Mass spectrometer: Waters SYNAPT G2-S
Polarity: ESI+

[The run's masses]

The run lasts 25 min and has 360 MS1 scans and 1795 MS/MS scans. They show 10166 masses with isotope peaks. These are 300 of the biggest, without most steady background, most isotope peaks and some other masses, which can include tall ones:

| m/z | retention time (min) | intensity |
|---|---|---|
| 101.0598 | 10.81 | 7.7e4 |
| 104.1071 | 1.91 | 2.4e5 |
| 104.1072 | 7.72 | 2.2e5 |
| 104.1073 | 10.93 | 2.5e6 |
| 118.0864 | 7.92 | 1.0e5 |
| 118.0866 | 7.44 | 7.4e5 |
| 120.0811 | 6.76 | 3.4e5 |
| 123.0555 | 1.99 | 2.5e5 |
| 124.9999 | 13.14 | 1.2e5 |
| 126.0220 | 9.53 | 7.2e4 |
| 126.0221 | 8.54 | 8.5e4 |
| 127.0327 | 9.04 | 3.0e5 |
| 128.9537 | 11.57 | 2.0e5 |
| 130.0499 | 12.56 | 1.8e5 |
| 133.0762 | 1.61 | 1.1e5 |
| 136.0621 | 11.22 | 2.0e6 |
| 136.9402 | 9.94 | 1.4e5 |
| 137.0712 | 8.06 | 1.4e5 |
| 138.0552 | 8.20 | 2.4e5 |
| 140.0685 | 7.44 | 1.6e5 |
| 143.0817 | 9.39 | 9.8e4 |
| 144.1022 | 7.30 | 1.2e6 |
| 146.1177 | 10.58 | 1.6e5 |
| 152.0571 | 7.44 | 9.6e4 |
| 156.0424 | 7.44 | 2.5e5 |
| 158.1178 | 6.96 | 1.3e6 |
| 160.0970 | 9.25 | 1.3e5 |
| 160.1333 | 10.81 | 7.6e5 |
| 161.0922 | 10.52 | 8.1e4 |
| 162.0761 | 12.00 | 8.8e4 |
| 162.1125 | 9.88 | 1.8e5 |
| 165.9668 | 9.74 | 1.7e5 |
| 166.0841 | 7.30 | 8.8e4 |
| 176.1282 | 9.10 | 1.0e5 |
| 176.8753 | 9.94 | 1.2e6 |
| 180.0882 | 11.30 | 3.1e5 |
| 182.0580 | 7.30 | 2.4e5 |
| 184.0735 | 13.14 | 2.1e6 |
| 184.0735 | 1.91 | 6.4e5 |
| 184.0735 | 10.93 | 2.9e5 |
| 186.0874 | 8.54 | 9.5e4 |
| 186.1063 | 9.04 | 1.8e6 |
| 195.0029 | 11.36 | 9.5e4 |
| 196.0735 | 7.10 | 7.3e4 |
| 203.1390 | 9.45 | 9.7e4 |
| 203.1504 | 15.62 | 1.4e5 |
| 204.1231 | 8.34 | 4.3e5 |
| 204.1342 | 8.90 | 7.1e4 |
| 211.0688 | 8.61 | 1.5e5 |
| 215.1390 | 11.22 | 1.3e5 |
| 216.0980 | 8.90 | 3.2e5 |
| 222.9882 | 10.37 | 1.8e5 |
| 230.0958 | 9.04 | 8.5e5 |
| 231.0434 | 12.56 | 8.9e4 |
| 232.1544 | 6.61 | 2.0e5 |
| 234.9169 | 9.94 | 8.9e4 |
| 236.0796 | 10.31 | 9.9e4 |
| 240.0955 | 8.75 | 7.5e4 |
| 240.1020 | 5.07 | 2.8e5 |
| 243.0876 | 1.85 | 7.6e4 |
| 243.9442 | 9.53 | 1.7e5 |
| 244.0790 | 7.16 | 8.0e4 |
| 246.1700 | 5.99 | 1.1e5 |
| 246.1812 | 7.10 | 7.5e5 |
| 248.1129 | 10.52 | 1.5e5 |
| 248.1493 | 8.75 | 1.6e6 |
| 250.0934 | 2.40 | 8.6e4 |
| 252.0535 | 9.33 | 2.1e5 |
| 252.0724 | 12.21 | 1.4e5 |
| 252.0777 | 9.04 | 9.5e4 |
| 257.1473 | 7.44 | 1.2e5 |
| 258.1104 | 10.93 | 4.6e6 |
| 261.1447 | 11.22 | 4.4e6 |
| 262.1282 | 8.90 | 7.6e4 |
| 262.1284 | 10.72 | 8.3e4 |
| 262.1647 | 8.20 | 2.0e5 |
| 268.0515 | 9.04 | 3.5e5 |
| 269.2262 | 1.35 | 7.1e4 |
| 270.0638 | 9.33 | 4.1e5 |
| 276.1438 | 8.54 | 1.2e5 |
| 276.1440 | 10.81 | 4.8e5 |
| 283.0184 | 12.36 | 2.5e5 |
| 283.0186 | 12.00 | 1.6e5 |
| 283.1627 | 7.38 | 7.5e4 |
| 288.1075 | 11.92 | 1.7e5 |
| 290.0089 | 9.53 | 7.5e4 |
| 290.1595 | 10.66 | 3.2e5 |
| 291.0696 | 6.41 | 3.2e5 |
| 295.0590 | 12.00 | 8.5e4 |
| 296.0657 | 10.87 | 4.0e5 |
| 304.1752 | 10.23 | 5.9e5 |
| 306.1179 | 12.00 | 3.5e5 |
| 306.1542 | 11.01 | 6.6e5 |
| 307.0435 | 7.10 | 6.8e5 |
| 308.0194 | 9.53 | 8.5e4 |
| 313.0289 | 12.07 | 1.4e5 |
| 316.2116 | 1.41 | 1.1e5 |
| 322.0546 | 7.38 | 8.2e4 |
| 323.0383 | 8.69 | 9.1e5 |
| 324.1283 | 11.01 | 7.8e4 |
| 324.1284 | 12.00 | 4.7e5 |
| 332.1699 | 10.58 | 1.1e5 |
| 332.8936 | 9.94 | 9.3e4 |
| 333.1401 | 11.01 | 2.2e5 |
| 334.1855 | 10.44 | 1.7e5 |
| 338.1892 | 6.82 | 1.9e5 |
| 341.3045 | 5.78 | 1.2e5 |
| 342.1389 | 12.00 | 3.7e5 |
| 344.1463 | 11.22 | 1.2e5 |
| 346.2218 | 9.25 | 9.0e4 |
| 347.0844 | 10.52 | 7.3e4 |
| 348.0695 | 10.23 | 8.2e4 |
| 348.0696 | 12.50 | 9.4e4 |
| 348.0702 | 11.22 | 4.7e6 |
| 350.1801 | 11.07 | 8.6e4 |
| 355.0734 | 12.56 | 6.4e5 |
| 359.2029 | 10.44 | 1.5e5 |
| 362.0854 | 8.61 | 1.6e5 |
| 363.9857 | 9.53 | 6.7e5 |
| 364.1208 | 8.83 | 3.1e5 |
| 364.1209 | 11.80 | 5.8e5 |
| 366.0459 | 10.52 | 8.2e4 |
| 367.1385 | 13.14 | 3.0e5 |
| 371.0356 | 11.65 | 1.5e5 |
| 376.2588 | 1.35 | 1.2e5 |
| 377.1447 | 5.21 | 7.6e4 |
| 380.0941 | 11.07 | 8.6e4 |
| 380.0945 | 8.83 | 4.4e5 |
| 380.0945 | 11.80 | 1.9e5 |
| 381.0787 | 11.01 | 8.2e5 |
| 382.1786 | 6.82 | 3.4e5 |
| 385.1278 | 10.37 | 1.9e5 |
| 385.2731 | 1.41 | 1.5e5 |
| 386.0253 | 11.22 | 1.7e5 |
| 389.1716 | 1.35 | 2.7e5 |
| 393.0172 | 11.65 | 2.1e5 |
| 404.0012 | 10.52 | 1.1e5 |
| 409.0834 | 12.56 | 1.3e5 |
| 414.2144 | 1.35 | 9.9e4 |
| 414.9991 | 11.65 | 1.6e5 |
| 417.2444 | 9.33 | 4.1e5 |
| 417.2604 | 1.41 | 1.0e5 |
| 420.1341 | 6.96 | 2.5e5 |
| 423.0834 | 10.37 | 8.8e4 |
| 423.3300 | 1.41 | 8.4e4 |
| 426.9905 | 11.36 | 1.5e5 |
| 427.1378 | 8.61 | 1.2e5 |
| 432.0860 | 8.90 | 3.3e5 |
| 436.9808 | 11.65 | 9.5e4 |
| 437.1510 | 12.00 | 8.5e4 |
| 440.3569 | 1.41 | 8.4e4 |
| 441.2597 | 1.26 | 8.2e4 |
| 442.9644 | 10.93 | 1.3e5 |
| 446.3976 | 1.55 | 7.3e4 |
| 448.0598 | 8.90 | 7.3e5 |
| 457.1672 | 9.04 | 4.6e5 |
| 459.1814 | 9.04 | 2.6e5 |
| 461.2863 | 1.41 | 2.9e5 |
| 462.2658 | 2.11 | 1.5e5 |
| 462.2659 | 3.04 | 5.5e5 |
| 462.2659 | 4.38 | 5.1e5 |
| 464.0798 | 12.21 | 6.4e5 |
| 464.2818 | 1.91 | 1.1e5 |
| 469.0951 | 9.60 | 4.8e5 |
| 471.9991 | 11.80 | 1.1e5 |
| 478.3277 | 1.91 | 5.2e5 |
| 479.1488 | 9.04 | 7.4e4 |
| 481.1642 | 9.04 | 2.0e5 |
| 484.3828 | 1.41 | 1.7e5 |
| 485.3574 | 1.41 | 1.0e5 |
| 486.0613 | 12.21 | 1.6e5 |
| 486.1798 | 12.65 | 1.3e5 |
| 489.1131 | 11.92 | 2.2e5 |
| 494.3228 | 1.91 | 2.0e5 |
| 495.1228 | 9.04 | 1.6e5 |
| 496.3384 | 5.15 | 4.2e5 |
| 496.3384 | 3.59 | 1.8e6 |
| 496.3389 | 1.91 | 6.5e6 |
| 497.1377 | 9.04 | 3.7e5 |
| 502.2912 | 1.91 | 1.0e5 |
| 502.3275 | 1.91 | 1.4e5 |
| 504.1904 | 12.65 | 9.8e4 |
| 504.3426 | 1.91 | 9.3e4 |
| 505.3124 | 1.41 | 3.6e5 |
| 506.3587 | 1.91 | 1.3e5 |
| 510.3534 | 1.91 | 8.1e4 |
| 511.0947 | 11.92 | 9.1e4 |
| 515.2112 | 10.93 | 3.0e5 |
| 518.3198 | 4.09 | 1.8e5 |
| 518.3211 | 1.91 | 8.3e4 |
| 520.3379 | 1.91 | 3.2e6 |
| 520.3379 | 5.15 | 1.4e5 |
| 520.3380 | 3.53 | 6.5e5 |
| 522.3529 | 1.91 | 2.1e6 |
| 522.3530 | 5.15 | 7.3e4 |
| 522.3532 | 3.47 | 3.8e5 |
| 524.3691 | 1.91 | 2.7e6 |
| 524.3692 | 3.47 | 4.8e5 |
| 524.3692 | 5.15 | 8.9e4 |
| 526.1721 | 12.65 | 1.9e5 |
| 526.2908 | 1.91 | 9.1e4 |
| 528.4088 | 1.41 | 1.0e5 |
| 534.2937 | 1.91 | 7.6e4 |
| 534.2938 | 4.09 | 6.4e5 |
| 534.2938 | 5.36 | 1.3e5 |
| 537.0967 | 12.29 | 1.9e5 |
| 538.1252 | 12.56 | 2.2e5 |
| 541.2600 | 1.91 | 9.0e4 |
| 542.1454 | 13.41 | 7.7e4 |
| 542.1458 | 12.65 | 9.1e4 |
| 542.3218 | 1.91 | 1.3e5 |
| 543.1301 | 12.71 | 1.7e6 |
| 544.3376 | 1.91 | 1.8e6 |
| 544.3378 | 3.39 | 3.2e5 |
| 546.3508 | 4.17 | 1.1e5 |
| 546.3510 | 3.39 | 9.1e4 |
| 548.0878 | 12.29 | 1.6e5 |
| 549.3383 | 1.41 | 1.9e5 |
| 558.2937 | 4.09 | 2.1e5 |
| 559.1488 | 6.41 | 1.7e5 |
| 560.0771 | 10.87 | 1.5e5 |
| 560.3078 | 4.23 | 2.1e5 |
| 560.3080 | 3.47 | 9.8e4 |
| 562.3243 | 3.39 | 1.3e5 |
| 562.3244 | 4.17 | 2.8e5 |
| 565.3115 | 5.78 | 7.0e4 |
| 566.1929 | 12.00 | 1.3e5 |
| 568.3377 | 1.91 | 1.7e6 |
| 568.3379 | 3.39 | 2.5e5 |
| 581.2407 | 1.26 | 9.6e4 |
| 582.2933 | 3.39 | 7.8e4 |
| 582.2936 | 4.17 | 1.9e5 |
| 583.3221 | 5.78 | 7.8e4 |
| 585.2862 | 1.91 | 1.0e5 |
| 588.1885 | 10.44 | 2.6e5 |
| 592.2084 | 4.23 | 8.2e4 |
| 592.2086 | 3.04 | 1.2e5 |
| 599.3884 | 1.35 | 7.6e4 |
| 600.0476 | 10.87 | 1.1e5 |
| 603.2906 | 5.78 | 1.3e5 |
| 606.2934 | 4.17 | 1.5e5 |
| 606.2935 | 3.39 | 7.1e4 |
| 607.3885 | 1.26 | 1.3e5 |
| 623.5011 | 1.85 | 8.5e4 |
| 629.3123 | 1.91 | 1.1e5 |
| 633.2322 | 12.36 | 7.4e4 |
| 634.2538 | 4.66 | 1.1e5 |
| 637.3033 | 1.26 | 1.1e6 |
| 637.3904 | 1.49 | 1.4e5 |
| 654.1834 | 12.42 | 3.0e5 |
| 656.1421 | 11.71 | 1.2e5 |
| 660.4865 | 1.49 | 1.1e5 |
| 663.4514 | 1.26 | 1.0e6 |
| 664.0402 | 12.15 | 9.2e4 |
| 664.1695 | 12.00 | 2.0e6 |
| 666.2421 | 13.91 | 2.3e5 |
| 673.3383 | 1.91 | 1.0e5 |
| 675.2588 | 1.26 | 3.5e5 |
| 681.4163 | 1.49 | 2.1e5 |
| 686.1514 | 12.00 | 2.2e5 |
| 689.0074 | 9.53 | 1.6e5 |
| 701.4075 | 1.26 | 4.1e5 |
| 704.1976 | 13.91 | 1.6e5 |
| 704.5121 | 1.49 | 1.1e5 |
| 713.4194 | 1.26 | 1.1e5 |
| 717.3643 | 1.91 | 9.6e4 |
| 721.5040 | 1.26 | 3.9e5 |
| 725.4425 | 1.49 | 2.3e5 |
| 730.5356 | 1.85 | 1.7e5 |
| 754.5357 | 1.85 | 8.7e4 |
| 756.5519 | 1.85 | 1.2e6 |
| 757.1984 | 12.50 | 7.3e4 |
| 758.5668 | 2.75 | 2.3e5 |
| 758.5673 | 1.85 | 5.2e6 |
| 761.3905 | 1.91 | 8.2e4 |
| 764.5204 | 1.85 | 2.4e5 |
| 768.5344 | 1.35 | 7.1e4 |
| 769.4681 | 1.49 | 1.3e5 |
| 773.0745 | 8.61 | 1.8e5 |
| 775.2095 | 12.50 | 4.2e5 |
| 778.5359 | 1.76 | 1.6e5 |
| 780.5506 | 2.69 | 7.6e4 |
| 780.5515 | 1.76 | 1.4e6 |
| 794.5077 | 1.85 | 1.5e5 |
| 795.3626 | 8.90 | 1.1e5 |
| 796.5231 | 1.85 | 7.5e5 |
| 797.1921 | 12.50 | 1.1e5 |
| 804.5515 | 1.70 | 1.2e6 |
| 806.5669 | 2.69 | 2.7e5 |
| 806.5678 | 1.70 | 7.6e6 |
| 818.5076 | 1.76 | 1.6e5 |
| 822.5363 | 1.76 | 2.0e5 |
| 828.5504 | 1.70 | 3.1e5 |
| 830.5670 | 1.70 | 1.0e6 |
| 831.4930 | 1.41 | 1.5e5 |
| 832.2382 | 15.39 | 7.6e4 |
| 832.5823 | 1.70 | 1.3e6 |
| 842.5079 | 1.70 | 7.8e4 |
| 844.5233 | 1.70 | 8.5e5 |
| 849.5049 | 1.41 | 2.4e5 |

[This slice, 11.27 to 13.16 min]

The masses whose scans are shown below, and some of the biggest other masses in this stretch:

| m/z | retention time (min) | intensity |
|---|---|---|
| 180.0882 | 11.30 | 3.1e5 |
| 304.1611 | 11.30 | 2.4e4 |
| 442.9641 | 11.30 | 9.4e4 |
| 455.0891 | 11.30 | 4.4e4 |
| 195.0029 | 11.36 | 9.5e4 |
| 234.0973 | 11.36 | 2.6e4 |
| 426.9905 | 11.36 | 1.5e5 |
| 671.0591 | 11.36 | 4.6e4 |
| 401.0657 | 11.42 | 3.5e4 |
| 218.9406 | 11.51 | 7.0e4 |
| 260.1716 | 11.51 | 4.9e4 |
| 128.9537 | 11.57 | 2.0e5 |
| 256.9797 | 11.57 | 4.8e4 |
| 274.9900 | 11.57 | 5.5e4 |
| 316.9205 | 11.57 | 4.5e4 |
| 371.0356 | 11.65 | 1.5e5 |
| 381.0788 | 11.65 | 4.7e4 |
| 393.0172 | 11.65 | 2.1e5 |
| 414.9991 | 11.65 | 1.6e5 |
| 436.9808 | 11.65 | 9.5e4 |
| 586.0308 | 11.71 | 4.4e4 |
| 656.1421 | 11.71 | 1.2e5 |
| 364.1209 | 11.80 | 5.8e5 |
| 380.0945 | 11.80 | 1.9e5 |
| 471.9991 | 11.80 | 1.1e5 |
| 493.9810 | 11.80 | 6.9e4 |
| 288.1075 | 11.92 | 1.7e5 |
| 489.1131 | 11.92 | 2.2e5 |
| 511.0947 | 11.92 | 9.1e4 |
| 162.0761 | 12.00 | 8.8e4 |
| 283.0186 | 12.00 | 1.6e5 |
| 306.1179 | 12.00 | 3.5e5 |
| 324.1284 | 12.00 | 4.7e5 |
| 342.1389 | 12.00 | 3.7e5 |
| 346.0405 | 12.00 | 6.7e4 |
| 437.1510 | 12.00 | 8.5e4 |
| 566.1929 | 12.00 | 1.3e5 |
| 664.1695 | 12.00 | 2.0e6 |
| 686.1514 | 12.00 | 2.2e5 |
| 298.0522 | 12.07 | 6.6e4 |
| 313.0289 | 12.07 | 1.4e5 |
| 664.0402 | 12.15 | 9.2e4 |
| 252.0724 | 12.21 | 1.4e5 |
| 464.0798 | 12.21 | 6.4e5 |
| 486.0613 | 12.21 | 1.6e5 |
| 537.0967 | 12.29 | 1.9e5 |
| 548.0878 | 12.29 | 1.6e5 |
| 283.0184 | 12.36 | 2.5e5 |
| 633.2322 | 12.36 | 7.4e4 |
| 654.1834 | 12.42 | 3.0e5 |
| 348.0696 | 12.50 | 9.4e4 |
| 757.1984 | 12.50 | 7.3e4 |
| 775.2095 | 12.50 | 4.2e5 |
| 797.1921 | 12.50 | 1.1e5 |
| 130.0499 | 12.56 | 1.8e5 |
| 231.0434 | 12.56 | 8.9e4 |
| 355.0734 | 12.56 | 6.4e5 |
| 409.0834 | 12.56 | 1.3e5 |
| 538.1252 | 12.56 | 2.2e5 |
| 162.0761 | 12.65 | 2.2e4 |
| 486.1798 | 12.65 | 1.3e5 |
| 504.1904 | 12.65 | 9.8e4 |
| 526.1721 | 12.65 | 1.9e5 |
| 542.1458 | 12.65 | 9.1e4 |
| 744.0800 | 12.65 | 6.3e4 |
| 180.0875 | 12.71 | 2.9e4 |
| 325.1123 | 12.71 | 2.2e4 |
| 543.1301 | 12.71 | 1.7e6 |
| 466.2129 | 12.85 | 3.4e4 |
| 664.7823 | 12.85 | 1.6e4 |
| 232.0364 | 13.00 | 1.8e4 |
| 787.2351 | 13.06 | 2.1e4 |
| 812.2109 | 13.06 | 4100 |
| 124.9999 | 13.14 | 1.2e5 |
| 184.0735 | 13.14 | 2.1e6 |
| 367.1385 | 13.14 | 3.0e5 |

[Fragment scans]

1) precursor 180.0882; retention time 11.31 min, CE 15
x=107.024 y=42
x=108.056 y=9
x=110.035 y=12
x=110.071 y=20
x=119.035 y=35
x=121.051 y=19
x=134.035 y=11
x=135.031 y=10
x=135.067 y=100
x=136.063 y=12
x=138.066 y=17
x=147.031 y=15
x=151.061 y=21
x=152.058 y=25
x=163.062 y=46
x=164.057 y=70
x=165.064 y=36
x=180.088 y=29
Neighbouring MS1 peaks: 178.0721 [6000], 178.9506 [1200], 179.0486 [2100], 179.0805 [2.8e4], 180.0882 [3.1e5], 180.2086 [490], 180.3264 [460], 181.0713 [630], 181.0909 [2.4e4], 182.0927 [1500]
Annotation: Ion C7H10N5O+, likely [M+H]+ of C7H9N5O; structure open.
Peak assignments:
107.024 = C5H3N2O+ loss of C2H7N3
108.056 = C5H6N3+ loss of C2H4N2O
110.035 = C4H4N3O+ loss of C3H6N2
110.071 = C5H8N3+ loss of C2H2N2O
119.035 = C5H3N4+ loss of C2H7NO
121.051 = C5H5N4+ loss of C2H5NO
134.035 = C6H4N3O+ loss of CH6N2
135.031 = C5H3N4O+ loss of C2H7N
135.067 = C6H7N4+ loss of CH3NO
136.063 = C5H6N5+ loss of C2H4O
138.066 = C6H8N3O+ loss of CH2N2
151.061 = C6H7N4O+ loss of CH3N
152.058 = C5H6N5O+ loss of C2H4
163.062 = C7H7N4O+ loss of NH3
164.057 = C6H6N5O+ loss of CH4
165.064 = C6H7N5O+•
180.088 = C7H10N5O+ (precursor)

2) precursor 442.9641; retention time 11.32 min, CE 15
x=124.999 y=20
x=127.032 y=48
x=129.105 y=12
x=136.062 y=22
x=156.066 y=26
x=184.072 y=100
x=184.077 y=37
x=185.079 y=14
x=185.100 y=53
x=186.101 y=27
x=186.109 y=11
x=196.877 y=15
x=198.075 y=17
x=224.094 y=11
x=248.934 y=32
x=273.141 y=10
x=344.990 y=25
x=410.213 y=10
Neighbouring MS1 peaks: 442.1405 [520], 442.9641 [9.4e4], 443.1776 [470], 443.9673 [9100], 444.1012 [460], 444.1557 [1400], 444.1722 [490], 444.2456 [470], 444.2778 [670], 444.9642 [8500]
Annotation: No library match. No confident formula. Losses from the precursor: H3PO4 to 344.990. Fragments with one fitting formula: 156.066 C7H10NO3+.

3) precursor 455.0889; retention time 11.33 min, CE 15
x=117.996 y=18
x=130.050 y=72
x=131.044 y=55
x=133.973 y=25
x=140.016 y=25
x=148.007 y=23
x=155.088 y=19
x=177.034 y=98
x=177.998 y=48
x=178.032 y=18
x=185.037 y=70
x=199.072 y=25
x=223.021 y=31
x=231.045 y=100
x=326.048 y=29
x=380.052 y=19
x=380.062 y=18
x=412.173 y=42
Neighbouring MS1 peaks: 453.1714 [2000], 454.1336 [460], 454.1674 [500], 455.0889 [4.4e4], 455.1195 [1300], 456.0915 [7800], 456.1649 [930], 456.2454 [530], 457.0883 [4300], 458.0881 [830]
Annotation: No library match. No confident formula. Losses from the precursor: C5H7NO3 to 326.048. Fragments with one fitting formula: 130.050 C5H8NO3+.

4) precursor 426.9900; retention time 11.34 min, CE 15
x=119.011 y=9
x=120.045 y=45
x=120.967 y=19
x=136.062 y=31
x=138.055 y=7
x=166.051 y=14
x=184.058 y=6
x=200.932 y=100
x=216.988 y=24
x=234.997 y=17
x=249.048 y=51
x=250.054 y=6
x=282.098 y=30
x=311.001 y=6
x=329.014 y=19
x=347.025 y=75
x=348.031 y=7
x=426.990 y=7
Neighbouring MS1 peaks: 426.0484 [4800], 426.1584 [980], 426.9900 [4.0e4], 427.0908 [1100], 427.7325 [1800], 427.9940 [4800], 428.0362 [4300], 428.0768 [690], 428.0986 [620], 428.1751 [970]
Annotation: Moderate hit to Uridine 5'-diphosphate, O=c1nc(O)ccn1C1OC(COP(=O)(O)OP(=O)(O)O)C(O)C1O; C9H14N2O12P2 as [M+Na]+. The formula is firmer than the structure. (Nucleosides, nucleotides, and analogues / Pyrimidine nucleotides).
Peak assignments:
119.011 = C5H4NaO2+
166.051 = C8H8NO3+
184.058 = C6H11NNaO4+
216.988 = C5H7NaO6P+
329.014 = C9H11N2NaO8P+ loss of H3PO4
347.025 = C9H13N2NaO9P+ loss of HPO3
426.990 = C9H14N2NaO12P2+ (precursor)

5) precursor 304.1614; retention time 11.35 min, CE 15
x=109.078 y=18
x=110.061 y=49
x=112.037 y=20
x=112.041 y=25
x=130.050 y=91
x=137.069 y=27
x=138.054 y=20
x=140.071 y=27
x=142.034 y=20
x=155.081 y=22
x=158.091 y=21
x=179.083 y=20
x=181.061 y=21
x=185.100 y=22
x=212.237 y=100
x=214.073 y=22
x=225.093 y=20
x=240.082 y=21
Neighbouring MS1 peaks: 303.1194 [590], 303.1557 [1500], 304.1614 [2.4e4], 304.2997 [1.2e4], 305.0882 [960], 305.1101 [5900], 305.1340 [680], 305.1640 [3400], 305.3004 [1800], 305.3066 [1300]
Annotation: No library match. No confident formula.

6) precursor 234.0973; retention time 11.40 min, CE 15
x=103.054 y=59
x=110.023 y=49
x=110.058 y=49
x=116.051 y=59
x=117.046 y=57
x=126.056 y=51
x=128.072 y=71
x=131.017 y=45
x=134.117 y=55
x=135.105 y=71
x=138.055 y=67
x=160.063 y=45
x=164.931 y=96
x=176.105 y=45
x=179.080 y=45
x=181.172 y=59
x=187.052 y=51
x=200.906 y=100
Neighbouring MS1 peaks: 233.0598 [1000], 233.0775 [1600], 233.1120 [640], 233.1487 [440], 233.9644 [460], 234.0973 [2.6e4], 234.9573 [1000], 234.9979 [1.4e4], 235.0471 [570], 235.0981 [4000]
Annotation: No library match. No confident formula. Fragments with one fitting formula: 128.072 C6H10NO2+.

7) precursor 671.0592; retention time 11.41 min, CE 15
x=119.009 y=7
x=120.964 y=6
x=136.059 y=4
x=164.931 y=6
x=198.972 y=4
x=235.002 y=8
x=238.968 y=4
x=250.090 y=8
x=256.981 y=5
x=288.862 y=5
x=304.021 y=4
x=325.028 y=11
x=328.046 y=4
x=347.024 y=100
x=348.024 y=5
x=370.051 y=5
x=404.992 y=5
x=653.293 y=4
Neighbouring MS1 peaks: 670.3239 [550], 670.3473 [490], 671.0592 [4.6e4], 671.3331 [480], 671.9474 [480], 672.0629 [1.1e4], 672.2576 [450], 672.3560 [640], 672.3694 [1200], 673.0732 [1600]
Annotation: Ion formula probably C18H26N4NaO18P2+.
Peak assignments:
119.009 = C2H3N2O4+

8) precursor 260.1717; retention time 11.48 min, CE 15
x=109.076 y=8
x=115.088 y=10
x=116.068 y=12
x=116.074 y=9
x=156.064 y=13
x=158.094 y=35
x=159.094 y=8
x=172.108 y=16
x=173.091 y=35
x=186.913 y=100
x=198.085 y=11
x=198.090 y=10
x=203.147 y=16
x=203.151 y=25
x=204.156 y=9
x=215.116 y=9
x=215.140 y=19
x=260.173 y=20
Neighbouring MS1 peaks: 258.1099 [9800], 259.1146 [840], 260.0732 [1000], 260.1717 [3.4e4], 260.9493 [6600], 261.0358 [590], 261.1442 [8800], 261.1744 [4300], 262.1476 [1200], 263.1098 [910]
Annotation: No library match. No confident formula. Fragments with one fitting formula: 172.108 C7H14N3O2+, 109.076 C6H9N2+.

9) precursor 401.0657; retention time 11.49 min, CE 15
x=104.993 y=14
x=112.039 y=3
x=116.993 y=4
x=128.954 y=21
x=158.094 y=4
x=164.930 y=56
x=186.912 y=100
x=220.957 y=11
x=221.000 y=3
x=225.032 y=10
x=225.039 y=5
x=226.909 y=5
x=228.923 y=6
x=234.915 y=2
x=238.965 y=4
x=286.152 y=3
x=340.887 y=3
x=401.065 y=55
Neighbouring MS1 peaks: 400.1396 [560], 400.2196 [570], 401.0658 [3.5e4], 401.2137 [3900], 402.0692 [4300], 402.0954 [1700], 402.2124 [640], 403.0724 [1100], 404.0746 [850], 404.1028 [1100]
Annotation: Likely inorganic or metal-containing ion.

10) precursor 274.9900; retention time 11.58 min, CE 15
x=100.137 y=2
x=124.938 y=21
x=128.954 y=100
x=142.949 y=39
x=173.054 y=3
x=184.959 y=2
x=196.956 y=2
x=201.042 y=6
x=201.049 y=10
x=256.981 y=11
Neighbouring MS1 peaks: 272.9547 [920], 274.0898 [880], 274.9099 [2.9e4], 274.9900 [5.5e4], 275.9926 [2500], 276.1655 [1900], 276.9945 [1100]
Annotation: Likely inorganic or metal-containing ion.

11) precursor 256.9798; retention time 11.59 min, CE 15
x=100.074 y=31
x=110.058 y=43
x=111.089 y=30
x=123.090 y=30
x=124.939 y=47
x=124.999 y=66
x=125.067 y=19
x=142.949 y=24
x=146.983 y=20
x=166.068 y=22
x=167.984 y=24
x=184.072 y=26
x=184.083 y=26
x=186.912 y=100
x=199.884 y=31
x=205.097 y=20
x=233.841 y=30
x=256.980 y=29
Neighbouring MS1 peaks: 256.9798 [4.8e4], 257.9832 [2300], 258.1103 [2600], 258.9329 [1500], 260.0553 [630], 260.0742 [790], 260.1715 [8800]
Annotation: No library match. No confident formula. Losses from the precursor: C5H8O4 to 124.939.

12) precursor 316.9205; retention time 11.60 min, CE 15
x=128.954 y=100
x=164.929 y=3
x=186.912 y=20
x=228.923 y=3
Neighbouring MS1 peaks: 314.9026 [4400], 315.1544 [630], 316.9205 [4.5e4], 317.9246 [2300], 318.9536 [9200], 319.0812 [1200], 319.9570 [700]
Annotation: Likely inorganic or metal-containing ion.

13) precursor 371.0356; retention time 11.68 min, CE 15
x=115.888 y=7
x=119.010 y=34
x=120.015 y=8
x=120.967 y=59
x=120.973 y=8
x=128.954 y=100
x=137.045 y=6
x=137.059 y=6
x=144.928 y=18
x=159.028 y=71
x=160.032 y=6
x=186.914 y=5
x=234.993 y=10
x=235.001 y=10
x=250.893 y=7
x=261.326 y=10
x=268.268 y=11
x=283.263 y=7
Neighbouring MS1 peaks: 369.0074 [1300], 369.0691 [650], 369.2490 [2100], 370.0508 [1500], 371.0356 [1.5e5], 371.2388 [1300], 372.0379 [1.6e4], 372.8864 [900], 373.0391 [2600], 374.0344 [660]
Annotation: The ion is C10H13N4NaO8P+. Much of the strong signal is not assigned to this ion.

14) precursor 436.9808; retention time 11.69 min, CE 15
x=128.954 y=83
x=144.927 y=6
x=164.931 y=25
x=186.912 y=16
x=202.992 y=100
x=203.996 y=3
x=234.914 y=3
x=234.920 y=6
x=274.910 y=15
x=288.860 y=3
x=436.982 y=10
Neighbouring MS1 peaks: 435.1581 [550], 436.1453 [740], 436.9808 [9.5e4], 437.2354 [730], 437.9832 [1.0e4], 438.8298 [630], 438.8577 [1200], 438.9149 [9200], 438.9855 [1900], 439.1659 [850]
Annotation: Likely inorganic or metal-containing ion.

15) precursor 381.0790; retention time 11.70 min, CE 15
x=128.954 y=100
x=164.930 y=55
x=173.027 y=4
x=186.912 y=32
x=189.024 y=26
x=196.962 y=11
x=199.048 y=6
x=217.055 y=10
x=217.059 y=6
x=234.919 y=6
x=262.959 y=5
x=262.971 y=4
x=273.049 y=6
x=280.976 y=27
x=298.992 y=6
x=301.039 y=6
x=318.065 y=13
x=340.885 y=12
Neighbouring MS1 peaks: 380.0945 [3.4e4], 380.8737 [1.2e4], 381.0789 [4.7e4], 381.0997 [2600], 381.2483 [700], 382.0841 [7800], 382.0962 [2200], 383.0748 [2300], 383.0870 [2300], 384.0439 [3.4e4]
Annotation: Likely inorganic or metal-containing ion. A better scan would help confirm this.

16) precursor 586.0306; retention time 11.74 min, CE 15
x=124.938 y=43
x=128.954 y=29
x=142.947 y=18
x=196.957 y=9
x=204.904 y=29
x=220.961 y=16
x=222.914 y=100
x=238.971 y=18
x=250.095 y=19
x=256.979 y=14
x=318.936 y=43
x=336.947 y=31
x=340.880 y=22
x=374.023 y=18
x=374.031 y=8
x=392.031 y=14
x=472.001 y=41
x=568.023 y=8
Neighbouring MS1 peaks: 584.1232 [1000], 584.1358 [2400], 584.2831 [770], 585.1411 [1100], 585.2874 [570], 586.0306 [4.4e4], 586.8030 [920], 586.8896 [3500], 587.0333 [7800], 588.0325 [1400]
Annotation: Likely inorganic or metal-containing ion.

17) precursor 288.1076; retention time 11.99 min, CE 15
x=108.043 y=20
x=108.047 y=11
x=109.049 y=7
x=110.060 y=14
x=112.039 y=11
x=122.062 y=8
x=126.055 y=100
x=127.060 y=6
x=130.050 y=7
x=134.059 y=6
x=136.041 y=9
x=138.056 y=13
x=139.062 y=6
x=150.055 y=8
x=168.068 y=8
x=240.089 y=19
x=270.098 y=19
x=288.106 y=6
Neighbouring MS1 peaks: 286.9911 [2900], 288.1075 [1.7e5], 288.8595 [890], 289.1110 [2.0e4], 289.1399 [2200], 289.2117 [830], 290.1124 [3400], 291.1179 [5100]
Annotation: The ion is C12H18NO7+.
Peak assignments:
110.060 = C6H8NO+ loss of C6H10O6
112.039 = C5H6NO2+ loss of C7H12O5
126.055 = C6H8NO2+ loss of C6H10O5
130.050 = C5H8NO3+ loss of C7H10O4
138.056 = C7H8NO2+ loss of C5H10O5
150.055 = C8H8NO2+ loss of C4H10O5
270.098 = C12H16NO6+ loss of H2O
288.106 = C12H18NO7+ (precursor)

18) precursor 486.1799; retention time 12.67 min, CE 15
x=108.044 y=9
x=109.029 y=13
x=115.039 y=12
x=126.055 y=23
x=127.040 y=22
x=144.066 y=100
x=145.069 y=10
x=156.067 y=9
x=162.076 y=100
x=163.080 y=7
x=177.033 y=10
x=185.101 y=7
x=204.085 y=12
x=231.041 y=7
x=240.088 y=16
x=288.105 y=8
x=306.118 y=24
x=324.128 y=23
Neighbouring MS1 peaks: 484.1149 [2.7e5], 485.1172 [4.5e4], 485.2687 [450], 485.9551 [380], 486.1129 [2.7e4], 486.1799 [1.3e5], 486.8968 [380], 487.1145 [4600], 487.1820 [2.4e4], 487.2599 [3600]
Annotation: The ion is C18H32NO14+.
Peak assignments:
108.044 = C6H6NO+
109.029 = C6H5O2+
115.039 = C5H7O3+
126.055 = C6H8NO2+
127.040 = C6H7O3+
144.066 = C6H10NO3+
162.076 = C6H12NO4+
240.088 = C11H14NO5+
306.118 = C12H20NO8+ loss of C6H12O6
324.128 = C12H22NO9+ loss of C6H10O5

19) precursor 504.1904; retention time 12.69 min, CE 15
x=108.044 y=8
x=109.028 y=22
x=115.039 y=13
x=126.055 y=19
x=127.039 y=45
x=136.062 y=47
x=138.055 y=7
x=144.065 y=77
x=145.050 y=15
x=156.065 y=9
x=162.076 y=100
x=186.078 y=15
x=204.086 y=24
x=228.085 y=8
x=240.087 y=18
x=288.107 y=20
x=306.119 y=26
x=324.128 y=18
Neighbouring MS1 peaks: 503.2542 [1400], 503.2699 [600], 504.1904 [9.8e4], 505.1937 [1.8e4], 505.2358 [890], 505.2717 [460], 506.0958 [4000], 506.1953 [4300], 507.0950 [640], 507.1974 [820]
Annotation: The ion is C18H34NO15+. This ion alone may not settle the call.
Peak assignments:
108.044 = C6H6NO+
109.028 = C6H5O2+
115.039 = C5H7O3+
126.055 = C6H8NO2+
127.039 = C6H7O3+
138.055 = C7H8NO2+
144.065 = C6H10NO3+
145.050 = C6H9O4+
156.065 = C7H10NO3+
162.076 = C6H12NO4+
240.087 = C11H14NO5+
306.119 = C12H20NO8+ loss of C6H14O7
324.128 = C12H22NO9+ loss of C6H12O6

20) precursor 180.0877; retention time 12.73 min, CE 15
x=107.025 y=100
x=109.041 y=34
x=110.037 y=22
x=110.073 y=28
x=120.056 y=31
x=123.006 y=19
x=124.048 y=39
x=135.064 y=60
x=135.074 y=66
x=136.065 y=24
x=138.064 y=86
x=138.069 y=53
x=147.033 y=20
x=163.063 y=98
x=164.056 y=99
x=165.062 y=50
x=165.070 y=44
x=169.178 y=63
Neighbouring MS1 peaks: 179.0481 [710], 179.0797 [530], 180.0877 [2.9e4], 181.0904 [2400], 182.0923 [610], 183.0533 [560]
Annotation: Ion formula probably C7H10N5O+. Much of the strong signal is not assigned to this ion.

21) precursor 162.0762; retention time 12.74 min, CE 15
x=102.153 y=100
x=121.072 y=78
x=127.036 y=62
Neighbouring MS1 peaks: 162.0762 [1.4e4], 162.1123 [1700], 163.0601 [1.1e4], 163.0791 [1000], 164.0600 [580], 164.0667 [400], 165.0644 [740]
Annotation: Comes out with scan 18, which has this ion among its fragments, so it may be a piece broken off in the ion source. Going by this scan only: The ion is C6H12NO4+. May be an in-source fragment. Much of the strong signal is not assigned to this ion.

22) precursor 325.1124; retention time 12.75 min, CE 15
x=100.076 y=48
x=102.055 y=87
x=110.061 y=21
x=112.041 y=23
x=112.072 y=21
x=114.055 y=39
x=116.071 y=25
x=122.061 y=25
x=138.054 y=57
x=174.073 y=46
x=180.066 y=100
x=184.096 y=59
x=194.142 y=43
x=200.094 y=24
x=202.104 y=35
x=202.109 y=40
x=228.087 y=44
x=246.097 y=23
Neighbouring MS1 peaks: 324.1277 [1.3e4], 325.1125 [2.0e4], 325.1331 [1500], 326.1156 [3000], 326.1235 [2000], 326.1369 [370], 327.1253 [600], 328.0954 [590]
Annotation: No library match. No confident formula. Fragments with one fitting formula: 122.061 C7H8NO+, 116.071 C5H10NO2+, 114.055 C5H8NO2+, 102.055 C4H8NO2+, 100.076 C5H10NO+.

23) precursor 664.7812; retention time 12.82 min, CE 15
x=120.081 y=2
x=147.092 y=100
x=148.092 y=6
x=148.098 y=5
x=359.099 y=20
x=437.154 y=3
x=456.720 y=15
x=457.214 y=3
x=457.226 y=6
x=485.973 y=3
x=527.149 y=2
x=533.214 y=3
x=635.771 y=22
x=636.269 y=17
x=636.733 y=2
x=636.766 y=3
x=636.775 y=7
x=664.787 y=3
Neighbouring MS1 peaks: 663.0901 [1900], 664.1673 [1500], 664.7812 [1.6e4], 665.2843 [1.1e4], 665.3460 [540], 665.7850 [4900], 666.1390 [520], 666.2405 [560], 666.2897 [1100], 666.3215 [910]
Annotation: Likely multiply charged ion. This ion alone may not settle the call. The spectrum may be mixed.

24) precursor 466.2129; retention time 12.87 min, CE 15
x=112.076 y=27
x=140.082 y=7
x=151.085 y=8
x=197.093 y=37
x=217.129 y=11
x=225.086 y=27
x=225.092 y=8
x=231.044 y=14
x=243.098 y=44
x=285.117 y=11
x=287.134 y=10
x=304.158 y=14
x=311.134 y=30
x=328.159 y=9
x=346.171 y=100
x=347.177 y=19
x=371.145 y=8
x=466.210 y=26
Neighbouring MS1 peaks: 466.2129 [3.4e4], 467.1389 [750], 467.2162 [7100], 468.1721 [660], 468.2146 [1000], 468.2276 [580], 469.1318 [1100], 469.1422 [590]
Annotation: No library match. Formula candidates: C17H32N5O10+ 0.08. Fragments with one fitting formula: 140.082 C6H10N3O+, 112.076 C6H10NO+.

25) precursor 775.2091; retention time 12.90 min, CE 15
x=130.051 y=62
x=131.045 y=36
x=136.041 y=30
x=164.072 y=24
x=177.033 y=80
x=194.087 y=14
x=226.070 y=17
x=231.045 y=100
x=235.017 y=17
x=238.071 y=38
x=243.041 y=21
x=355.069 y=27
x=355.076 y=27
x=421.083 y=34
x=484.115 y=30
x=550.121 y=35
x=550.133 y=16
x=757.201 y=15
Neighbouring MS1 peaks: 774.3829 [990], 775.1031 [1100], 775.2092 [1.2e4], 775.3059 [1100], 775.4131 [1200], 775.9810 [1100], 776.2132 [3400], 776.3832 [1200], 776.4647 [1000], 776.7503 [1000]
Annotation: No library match. No confident formula. Fragments with one fitting formula: 130.051 C5H8NO3+. The spectrum may be mixed.

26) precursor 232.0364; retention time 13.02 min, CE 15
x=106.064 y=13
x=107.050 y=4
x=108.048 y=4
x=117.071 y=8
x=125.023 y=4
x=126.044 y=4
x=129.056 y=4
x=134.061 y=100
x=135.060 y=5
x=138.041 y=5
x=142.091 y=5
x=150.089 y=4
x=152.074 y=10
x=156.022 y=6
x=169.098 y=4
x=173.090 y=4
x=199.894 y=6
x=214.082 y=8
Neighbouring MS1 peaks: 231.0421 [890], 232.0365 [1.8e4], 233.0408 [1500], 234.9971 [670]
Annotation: Ion formula probably C8H11NO5P+.
Structure candidates, most likely first:
Pyridoxine phosphate, Cc1ncc(COP(=O)(O)O)c(CO)c1O as [M+H-H2O]+: 46%
C=C1C(=O)C(C)=NC=C1COP(=O)(O)O as [M+H]+: 4%
something else: 50%
Peak assignments:
106.064 = C7H8N+ loss of CH3O5P
107.050 = C7H7O+ loss of CH4NO4P
134.061 = C8H8NO+ loss of H3PO4

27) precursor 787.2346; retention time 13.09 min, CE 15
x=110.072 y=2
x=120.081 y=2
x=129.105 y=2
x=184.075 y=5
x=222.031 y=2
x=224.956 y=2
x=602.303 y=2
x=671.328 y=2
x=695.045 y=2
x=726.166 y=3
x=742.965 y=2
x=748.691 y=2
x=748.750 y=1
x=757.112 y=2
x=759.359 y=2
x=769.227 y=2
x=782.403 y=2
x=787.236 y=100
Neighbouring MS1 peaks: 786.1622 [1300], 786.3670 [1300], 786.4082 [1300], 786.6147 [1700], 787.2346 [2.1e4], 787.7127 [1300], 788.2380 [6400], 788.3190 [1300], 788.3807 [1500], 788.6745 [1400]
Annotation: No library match. No confident formula. Losses from the precursor: H2O to 769.227. Fragments with one fitting formula: 120.081 C8H10N+. Possible markers: 120.081 (phenylalanine immonium). The spectrum may be mixed.

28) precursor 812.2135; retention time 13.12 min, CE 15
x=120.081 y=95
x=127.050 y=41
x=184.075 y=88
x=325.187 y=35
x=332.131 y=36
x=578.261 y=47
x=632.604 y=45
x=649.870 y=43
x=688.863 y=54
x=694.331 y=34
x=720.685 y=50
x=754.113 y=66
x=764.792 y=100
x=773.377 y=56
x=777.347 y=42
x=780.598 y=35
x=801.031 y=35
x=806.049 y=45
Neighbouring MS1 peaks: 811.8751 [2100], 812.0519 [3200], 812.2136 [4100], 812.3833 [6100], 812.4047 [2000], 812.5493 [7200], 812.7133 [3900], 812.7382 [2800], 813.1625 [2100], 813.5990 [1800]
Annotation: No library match. No confident formula. Fragments with one fitting formula: 127.050 C5H7N2O2+, 120.081 C8H10N+. Possible markers: 120.081 (phenylalanine immonium). The spectrum may be mixed.

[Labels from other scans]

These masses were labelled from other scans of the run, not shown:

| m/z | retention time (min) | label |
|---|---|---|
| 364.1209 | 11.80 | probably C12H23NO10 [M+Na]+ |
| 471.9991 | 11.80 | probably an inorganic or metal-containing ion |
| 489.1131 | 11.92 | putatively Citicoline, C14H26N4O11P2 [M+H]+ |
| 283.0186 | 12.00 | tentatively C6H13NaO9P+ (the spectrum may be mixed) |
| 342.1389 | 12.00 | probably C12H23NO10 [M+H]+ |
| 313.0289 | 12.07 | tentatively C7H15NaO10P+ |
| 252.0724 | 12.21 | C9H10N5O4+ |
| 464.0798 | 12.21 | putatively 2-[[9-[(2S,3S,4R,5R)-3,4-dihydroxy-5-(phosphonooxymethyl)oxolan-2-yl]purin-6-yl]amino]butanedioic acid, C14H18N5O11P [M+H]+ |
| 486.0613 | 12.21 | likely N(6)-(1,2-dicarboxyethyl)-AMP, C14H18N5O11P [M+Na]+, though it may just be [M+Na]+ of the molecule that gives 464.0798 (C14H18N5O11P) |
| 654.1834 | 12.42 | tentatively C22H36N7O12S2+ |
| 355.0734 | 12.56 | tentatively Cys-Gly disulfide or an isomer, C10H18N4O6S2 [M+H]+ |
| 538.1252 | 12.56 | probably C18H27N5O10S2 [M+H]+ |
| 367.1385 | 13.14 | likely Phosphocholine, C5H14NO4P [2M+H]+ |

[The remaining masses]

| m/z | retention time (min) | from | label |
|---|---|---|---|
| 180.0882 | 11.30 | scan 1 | probably C7H9N5O [M+H]+ |
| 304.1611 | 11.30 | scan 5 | unlabelled |
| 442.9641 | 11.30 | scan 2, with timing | probably [M+K]+ of the molecule that gives 426.9905 (tentatively Uridine 5'-diphosphate or an isomer) |
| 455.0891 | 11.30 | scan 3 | unlabelled |
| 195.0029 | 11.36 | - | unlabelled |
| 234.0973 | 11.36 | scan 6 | unlabelled |
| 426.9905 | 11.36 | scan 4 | tentatively Uridine 5'-diphosphate or an isomer, C9H14N2O12P2 [M+Na]+ |
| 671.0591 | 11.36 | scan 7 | tentatively C18H26N4NaO18P2+ |
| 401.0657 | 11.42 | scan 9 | probably an inorganic or metal-containing ion |
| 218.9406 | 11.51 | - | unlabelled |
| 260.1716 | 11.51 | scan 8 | unlabelled |
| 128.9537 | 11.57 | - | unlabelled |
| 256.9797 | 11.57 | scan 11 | unlabelled |
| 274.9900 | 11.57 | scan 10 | probably an inorganic or metal-containing ion |
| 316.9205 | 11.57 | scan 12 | probably an inorganic or metal-containing ion |
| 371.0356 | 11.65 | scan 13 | probably C10H13N4NaO8P+ (the spectrum may be mixed) |
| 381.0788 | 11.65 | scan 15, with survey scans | probably an isotope peak of 379.0841 |
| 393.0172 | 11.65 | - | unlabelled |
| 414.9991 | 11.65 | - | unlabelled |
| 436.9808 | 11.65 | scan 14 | probably an inorganic or metal-containing ion |
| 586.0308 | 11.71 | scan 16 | probably an inorganic or metal-containing ion |
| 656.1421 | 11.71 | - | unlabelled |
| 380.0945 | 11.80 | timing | probably [M+K]+ of the molecule that gives 364.1209 (C12H23NO10) |
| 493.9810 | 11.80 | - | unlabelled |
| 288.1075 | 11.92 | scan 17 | C12H18NO7+ |
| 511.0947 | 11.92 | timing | probably [M+Na]+ of the molecule that gives 489.1131 (putatively Citicoline) |
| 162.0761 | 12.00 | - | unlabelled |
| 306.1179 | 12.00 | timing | probably [M+H-2H2O]+ of the molecule that gives 342.1389 (C12H23NO10) |
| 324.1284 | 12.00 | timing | probably [M+H-H2O]+ of the molecule that gives 342.1389 (C12H23NO10) |
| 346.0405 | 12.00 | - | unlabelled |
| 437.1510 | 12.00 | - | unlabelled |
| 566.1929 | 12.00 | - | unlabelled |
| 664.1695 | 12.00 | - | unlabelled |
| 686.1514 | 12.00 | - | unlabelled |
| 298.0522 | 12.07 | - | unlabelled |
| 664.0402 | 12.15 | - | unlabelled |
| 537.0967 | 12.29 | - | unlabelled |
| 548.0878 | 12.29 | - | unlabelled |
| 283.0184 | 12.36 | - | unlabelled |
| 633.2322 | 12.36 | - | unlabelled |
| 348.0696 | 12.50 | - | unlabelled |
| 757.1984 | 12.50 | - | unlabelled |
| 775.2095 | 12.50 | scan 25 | unlabelled |
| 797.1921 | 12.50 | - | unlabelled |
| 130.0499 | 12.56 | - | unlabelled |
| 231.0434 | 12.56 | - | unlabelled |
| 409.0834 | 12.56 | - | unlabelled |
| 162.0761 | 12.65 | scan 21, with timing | C6H12NO4+, probably an in-source fragment of the molecule that gives 504.1904 (C18H33NO15) |
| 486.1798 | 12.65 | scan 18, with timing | probably [M+H-H2O]+ of the molecule that gives 504.1904 (C18H33NO15) |
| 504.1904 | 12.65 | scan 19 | probably C18H34NO15+, which with 526.1721, 542.1458, 486.1798 and 162.0761 fits [M+H]+ of C18H33NO15 |
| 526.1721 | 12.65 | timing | probably [M+Na]+ of the molecule that gives 504.1904 (C18H33NO15) |
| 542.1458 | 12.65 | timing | probably [M+K]+ of the molecule that gives 504.1904 (C18H33NO15) |
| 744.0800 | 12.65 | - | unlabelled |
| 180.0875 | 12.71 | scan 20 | tentatively C7H10N5O+ (the spectrum may be mixed) |
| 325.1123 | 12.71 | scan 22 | unlabelled |
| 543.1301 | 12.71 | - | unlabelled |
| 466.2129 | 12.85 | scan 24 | unlabelled |
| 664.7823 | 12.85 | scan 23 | probably a multiply charged ion |
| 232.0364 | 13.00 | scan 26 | tentatively C8H11NO5P+ |
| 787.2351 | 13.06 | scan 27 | unlabelled |
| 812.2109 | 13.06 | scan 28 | unlabelled |
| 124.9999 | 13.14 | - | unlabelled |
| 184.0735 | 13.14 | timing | probably [M+H]+ of the molecule that gives 367.1385 (likely Phosphocholine) |

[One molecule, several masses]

- At 11.36 min, 2 masses probably come from one molecule, tentatively Uridine 5'-diphosphate or an isomer (C9H14N2O12P2): 426.9905 [M+Na]+ and 442.9641 [M+K]+.
- At 11.80 min, 2 masses probably come from one molecule, C12H23NO10: 364.1209 [M+Na]+ and 380.0945 [M+K]+.
- At 11.92 min, 2 masses probably come from one molecule, putatively Citicoline (C14H26N4O11P2): 489.1131 [M+H]+ and 511.0947 [M+Na]+.
- At 12.00 min, 3 masses probably come from one molecule, C12H23NO10: 342.1389 [M+H]+, 324.1284 [M+H-H2O]+ and 306.1179 [M+H-2H2O]+.
- At 12.65 min, 5 masses probably come from one molecule, C18H33NO15: 504.1904 [M+H]+, 526.1721 [M+Na]+, 542.1458 [M+K]+, 486.1798 [M+H-H2O]+ and 162.0761 fragment.
- At 13.14 min, 2 masses probably come from one molecule, likely Phosphocholine (C5H14NO4P): 367.1385 [2M+H]+ and 184.0735 [M+H]+.